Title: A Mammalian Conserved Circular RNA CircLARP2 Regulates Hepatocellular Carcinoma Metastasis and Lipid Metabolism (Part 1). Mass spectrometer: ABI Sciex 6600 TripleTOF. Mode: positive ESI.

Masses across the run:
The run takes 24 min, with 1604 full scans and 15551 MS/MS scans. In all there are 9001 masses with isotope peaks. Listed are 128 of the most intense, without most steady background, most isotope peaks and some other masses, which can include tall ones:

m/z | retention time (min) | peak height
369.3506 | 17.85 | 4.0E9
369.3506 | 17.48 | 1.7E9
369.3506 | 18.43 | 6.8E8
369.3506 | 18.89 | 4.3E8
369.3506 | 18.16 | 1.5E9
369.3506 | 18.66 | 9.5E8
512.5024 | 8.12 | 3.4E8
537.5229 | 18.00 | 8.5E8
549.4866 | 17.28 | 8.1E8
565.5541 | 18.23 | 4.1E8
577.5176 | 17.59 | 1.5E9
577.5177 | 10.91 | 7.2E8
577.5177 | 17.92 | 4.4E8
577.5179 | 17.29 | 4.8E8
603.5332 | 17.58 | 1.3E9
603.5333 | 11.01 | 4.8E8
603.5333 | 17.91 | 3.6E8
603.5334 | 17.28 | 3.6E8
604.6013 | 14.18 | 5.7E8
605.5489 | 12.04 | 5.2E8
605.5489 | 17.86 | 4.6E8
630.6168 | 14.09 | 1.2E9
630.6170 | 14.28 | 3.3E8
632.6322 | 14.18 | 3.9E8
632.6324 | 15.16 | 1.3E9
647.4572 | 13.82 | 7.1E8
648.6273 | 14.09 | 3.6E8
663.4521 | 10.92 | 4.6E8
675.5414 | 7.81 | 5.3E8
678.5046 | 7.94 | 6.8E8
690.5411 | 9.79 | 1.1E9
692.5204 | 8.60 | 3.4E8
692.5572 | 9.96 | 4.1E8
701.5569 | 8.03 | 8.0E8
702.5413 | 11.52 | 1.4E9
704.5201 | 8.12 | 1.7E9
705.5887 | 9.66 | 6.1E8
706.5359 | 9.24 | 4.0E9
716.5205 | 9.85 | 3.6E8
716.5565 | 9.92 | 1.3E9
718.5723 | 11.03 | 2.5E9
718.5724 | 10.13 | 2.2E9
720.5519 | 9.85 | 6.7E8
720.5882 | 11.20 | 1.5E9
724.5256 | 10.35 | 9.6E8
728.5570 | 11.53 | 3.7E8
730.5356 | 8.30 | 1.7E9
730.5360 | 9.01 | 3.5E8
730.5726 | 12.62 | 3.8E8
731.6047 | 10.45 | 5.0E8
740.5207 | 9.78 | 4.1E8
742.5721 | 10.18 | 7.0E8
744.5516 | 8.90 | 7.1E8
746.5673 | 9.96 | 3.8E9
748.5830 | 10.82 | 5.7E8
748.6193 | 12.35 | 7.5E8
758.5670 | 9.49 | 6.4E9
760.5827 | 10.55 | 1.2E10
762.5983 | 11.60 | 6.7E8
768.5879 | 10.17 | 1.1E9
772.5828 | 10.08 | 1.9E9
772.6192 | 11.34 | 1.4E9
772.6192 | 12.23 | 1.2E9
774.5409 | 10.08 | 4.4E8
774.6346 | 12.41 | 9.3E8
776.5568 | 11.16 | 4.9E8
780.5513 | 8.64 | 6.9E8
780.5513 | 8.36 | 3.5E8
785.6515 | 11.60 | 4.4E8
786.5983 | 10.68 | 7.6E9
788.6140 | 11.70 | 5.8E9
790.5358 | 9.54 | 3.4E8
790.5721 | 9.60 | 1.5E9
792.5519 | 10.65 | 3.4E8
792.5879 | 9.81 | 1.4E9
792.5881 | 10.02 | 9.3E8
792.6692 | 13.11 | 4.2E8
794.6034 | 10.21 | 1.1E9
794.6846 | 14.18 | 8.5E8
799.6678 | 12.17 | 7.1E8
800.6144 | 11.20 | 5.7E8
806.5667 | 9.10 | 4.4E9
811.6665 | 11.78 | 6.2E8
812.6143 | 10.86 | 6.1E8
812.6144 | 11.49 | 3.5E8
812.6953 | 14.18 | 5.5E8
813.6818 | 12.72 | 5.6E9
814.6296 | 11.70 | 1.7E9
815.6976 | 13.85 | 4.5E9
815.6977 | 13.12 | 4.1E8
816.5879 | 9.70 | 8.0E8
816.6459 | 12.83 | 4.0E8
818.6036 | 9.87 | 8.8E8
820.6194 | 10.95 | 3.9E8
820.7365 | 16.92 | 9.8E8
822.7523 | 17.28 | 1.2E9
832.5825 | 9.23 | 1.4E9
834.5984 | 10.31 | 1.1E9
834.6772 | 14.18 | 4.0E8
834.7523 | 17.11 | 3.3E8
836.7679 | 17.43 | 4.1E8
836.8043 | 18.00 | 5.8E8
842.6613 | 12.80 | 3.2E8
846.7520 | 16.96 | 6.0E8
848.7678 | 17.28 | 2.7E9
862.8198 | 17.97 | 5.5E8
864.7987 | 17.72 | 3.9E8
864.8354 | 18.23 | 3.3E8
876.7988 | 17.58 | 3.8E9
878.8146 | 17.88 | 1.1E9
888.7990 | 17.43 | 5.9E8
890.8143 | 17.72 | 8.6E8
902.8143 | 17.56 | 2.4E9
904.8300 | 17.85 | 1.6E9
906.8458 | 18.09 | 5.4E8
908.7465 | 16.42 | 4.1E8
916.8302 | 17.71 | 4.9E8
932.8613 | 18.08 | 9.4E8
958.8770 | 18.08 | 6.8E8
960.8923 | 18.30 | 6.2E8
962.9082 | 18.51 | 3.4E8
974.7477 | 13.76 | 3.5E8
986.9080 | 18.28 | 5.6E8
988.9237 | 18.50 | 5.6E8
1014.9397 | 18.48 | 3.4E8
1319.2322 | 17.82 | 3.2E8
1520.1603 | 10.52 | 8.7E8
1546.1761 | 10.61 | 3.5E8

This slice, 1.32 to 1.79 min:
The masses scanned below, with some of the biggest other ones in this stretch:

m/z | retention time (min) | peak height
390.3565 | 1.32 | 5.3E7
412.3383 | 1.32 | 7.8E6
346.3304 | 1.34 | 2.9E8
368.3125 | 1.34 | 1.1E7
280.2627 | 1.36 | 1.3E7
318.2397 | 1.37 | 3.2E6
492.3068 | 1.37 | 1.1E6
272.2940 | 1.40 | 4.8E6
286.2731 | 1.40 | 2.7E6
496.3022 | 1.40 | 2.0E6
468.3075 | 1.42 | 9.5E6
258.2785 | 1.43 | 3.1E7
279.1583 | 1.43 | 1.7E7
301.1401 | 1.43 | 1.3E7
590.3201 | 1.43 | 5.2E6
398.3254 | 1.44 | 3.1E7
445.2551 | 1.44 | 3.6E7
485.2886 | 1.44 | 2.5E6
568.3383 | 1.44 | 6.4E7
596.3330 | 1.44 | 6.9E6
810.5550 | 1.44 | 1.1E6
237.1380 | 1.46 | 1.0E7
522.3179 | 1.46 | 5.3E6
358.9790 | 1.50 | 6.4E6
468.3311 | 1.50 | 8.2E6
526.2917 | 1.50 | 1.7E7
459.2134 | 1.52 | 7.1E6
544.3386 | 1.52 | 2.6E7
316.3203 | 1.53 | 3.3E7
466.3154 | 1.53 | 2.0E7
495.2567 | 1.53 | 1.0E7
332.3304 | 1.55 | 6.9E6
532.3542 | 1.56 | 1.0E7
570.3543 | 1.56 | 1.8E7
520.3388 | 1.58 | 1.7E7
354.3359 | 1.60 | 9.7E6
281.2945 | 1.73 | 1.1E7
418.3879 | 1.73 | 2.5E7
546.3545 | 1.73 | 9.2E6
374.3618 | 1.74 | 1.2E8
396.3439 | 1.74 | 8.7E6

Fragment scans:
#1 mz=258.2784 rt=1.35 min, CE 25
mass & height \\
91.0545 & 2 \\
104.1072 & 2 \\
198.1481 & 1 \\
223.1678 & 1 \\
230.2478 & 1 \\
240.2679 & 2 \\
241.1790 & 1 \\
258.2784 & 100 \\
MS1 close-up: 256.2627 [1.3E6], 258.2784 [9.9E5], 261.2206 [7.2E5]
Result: Ion formula C16H36NO+; adduct and structure open.

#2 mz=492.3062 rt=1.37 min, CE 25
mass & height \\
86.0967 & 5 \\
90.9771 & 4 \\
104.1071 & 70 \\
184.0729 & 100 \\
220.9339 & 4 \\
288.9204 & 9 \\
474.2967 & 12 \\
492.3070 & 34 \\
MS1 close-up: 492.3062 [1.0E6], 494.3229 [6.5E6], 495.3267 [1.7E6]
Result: Fragments are those of a lysophosphatidylcholine. Mass fits LPC 16:2, C24H46NO7P, as [M+H]+. The chain is known only by its carbons and double bonds.
Peak assignments:
- 86.0967: C5H12N+
- 104.1071: C5H14NO+
- 184.0729: C5H15NO4P+
- 474.2967: C24H45NO6P+ loss of H2O
- 492.3070: precursor

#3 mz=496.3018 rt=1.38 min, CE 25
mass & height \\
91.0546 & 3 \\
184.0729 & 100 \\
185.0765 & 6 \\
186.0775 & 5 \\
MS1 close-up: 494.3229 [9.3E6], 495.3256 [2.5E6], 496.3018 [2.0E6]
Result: Probably PC 15:0, C23H46NO8P, as [M+H]+. This scan alone may not settle the call. Confidence 0.78.
Peak assignments:
- 184.0729: C5H15NO4P+

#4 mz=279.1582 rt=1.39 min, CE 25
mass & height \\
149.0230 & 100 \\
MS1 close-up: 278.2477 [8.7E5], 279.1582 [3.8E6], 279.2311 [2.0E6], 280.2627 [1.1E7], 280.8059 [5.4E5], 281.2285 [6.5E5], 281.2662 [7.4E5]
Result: [M+H]+ of C16H22O4; a weak lead is Dibutyl phthalate, CCCCOC(=O)c1ccccc1C(=O)OCCCC or something close to it. Confidence 0.52. Likely class: Benzene and substituted derivatives.
Peak assignments:
- 149.0230: C8H5O3+

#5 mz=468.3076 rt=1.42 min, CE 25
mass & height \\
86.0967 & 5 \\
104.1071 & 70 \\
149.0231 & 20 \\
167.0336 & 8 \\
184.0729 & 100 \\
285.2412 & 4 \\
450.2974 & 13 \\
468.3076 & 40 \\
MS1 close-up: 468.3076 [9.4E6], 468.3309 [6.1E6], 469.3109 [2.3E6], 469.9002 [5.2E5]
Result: lysophosphatidylcholine; LPC 14:0; C22H46NO7P; [M+H]+.
Peak assignments:
- 86.0967: C5H12N+
- 104.1071: C5H14NO+
- 149.0231: C8H5O3+
- 167.0336: C8H7O4+
- 184.0729: C5H15NO4P+
- 450.2974: C22H45NO6P+ loss of H2O
- 468.3076: precursor

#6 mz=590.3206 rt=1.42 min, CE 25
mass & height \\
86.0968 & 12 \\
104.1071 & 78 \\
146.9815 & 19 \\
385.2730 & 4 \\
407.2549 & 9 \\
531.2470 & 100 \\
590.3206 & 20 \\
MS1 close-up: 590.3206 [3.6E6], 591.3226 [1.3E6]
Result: Tentatively the lipid LPC 22:6 (C30H50NO7P, [M+Na]+). Confidence 0.63.
Peak assignments:
- 86.0968: C5H12N+
- 104.1071: C5H14NO+
- 146.9815: C2H5NaO4P+
- 385.2730: C25H37O3+
- 531.2470: C27H41NaO7P+ loss of C3H9N
- 590.3206: precursor

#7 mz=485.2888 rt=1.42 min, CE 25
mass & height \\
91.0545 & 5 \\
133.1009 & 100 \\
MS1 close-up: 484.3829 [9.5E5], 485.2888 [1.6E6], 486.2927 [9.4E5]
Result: [M+H]+ of C29H40O6, probably CCCc1ccc(C2OC(C(O)CO)C3OC(c4ccc(CCC)cc4)OC(CCC)C3O2)cc1. Confidence 0.72. Likely class: Benzene and substituted derivatives.
Chance of each structure for C29H40O6 [M+H]+:
- CCCc1ccc(C2OC(C(O)CO)C3OC(c4ccc(CCC)cc4)OC(CCC)C3O2)cc1, p=72%
- none of these, p=28%
Peak assignments:
- 91.0545: C7H7+ benzyl/tropylium
- 133.1009: C10H13+

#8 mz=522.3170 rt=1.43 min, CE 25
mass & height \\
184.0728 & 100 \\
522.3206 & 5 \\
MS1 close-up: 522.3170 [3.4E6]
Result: Ion formula probably C25H49NO8P+. Confidence 0.80. Likely class: Glycerophospholipids.
Peak assignments:
- 184.0728: C5H15NO4P+
- 522.3206: precursor

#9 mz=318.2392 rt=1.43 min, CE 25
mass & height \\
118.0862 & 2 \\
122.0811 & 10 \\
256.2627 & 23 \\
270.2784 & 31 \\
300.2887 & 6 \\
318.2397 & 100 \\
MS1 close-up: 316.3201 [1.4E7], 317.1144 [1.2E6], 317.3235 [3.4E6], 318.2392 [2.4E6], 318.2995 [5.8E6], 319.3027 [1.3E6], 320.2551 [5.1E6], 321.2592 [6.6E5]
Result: Ion formula C18H33NNaO2+; adduct and structure open. This ion alone may not settle the call. The spectrum may be mixed.

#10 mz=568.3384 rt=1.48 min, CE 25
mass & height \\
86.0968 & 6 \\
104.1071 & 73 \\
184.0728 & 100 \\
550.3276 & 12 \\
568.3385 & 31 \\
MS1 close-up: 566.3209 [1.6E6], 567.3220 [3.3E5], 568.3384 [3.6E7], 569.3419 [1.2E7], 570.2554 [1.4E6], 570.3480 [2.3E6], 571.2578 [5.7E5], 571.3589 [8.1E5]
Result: Appears at about the same time as scan 6, and together they fit one molecule, C30H50NO7P, as [M+Na]+ there and [M+H]+ here. Fragments are those of a lysophosphatidylcholine. Mass fits LPC 22:6, C30H50NO7P, as [M+H]+.
Peak assignments:
- 86.0968: C5H12N+
- 104.1071: C5H14NO+
- 184.0728: C5H15NO4P+
- 568.3385: precursor

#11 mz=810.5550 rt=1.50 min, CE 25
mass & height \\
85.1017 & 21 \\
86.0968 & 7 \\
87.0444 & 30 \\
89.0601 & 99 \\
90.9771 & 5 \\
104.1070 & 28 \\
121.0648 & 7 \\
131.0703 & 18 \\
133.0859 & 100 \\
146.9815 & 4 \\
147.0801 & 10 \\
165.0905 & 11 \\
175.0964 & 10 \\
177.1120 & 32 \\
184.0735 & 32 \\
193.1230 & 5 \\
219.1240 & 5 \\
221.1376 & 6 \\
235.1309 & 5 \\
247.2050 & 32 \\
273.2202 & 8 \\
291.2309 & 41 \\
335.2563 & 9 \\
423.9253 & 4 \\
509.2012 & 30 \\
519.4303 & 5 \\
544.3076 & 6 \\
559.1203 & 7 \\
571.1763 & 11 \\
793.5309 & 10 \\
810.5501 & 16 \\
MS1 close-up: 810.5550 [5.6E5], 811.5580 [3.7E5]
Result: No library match. No formula scored well. Small ions: 147.0801 C10H11O+, 133.0859 C6H13O3+, 131.0703 C6H11O3+, 121.0648 C8H9O+, 104.1070 C5H14NO+, 89.0601 C4H9O2+, 87.0444 C4H7O2+, 86.0968 C5H12N+, 85.1017 C6H13+. Often a marker: 133.0859 (polyethylene glycol unit), 104.1070 (choline), 89.0601 (polyethylene glycol unit); isomers are possible.

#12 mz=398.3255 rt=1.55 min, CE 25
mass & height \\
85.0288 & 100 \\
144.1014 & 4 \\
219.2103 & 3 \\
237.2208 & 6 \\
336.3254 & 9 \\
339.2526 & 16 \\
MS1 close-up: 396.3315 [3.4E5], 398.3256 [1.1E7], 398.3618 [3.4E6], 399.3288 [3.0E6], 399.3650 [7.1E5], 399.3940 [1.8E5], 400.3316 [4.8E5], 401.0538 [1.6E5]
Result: [M+H]+ of CAR 16:1, C23H43NO4 (rule-based lipid annotation).
Peak assignments:
- 85.0288: C4H5O2+
- 144.1014: C7H14NO2+
- 237.2208: C16H29O+
- 336.3254: C22H42NO+ loss of CH2O3
- 339.2526: C20H35O4+ loss of C3H9N

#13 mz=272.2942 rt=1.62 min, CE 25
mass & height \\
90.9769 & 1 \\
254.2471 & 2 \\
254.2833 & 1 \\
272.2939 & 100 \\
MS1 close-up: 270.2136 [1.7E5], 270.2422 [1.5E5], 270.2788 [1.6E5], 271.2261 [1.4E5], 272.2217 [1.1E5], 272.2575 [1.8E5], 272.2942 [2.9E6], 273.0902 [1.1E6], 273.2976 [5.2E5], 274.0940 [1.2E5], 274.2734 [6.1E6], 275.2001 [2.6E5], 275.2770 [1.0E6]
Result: Ion formula C17H38NO+; adduct and structure open. This scan alone may not settle the call.

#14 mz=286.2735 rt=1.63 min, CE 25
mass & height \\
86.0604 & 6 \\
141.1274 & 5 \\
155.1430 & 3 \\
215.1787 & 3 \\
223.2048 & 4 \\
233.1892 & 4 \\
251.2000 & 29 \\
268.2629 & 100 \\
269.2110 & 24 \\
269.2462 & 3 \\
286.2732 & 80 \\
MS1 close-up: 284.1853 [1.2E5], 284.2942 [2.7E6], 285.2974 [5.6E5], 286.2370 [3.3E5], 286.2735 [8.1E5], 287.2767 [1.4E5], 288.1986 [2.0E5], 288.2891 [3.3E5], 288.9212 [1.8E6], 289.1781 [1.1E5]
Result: C17H36NO2+; most likely C17H35NO2 as [M+H]+. No structure assigned. Confidence 0.95.
Peak assignments:
- 86.0604: C4H8NO+
- 141.1274: C9H17O+
- 268.2629: C17H34NO+ loss of H2O
- 286.2732: precursor

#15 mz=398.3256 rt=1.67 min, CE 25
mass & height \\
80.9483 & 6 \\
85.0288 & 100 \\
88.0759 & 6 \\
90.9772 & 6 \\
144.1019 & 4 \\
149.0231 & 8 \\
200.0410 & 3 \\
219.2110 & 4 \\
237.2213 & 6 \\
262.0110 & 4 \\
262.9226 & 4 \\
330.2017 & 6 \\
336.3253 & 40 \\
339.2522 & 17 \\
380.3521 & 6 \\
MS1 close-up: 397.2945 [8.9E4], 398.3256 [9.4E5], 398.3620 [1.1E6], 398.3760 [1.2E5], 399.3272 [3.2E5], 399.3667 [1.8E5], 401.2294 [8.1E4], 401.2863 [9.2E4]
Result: C23H43NO4, [M+H]+: CAR 16:1 or an isomer (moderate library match). Compound class: acylcarnitine.
Peak assignments:
- 85.0288: C4H5O2+
- 144.1019: C7H14NO2+

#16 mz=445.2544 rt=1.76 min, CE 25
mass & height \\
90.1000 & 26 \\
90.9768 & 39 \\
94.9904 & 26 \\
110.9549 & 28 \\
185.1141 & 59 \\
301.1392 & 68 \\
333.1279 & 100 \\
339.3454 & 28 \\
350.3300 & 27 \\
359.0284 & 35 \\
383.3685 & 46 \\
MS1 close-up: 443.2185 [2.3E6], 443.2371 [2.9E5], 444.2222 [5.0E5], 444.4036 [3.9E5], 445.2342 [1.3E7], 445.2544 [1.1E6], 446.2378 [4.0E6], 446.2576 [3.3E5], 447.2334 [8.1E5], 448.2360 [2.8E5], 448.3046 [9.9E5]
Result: Ion formula C24H38NaO6+; adduct and structure open. This scan alone may not settle the call. The spectrum may be mixed.

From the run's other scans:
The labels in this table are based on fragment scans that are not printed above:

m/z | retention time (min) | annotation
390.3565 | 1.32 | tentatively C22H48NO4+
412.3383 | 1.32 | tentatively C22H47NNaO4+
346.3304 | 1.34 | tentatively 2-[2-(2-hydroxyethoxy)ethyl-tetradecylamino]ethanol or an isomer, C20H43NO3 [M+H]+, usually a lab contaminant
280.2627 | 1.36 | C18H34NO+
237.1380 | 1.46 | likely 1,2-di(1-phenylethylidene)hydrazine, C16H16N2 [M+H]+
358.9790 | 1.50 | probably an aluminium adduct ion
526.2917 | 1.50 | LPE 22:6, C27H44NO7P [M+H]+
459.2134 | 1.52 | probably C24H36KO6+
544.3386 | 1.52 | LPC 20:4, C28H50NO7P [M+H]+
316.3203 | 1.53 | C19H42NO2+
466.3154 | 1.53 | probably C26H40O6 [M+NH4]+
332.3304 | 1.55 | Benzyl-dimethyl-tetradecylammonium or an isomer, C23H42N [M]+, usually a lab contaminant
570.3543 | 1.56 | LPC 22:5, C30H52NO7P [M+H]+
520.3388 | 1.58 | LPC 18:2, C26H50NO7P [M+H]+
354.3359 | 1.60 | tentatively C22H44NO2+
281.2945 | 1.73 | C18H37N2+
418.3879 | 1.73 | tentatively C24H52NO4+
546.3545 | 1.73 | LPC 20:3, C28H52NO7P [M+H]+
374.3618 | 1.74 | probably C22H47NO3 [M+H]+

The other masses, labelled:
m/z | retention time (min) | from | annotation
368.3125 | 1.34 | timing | probably [M+Na]+ of the molecule that gives 346.3304 (C20H43NO3), usually a lab contaminant
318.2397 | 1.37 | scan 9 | probably C18H33NNaO2+ (the spectrum may be mixed)
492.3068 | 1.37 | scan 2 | LPC 16:2, C24H46NO7P [M+H]+
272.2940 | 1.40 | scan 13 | probably C17H38NO+
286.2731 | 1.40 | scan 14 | probably C17H35NO2 [M+H]+
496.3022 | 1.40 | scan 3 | likely PC 15:0, C23H46NO8P [M+H]+
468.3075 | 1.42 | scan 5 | LPC 14:0, C22H46NO7P [M+H]+
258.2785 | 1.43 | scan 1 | probably C16H36NO+
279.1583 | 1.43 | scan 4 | tentatively Dibutyl phthalate or an isomer, C16H22O4 [M+H]+, usually a lab contaminant
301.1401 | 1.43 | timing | probably [M+Na]+ of the molecule that gives 279.1583 (tentatively Dibutyl phthalate or an isomer), usually a lab contaminant
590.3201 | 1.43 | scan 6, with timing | probably [M+Na]+ of the molecule that gives 568.3383 (LPC 22:6)
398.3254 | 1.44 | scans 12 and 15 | CAR 16:1, C23H43NO4 [M+H]+
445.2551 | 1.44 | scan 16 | probably C24H38NaO6+ (the spectrum may be mixed)
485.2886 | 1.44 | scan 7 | likely CCCc1ccc(C2OC(C(O)CO)C3OC(c4ccc(CCC)cc4)OC(CCC)C3O2)cc1, C29H40O6 [M+H]+
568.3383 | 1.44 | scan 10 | LPC 22:6, C30H50NO7P [M+H]+
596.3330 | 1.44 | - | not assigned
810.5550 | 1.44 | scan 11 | not assigned
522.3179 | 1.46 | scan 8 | tentatively C25H49NO8P+
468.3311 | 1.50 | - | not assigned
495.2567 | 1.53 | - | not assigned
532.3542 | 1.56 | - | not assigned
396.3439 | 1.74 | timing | probably [M+Na]+ of the molecule that gives 374.3618 (C22H47NO3)

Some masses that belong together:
- At 1.34 min, 2 masses probably come from one molecule, tentatively 2-[2-(2-hydroxyethoxy)ethyl-tetradecylamino]ethanol or an isomer (C20H43NO3), usually a lab contaminant: 346.3304 [M+H]+ and 368.3125 [M+Na]+.
- At 1.43 min, 2 masses probably come from one molecule, tentatively Dibutyl phthalate or an isomer (C16H22O4), usually a lab contaminant: 279.1583 [M+H]+ and 301.1401 [M+Na]+.
- At 1.44 min, 2 masses probably come from one molecule, LPC 22:6 (C30H50NO7P): 568.3383 [M+H]+ and 590.3201 [M+Na]+.
- At 1.74 min, 2 masses probably come from one molecule, C22H47NO3: 374.3618 [M+H]+ and 396.3439 [M+Na]+.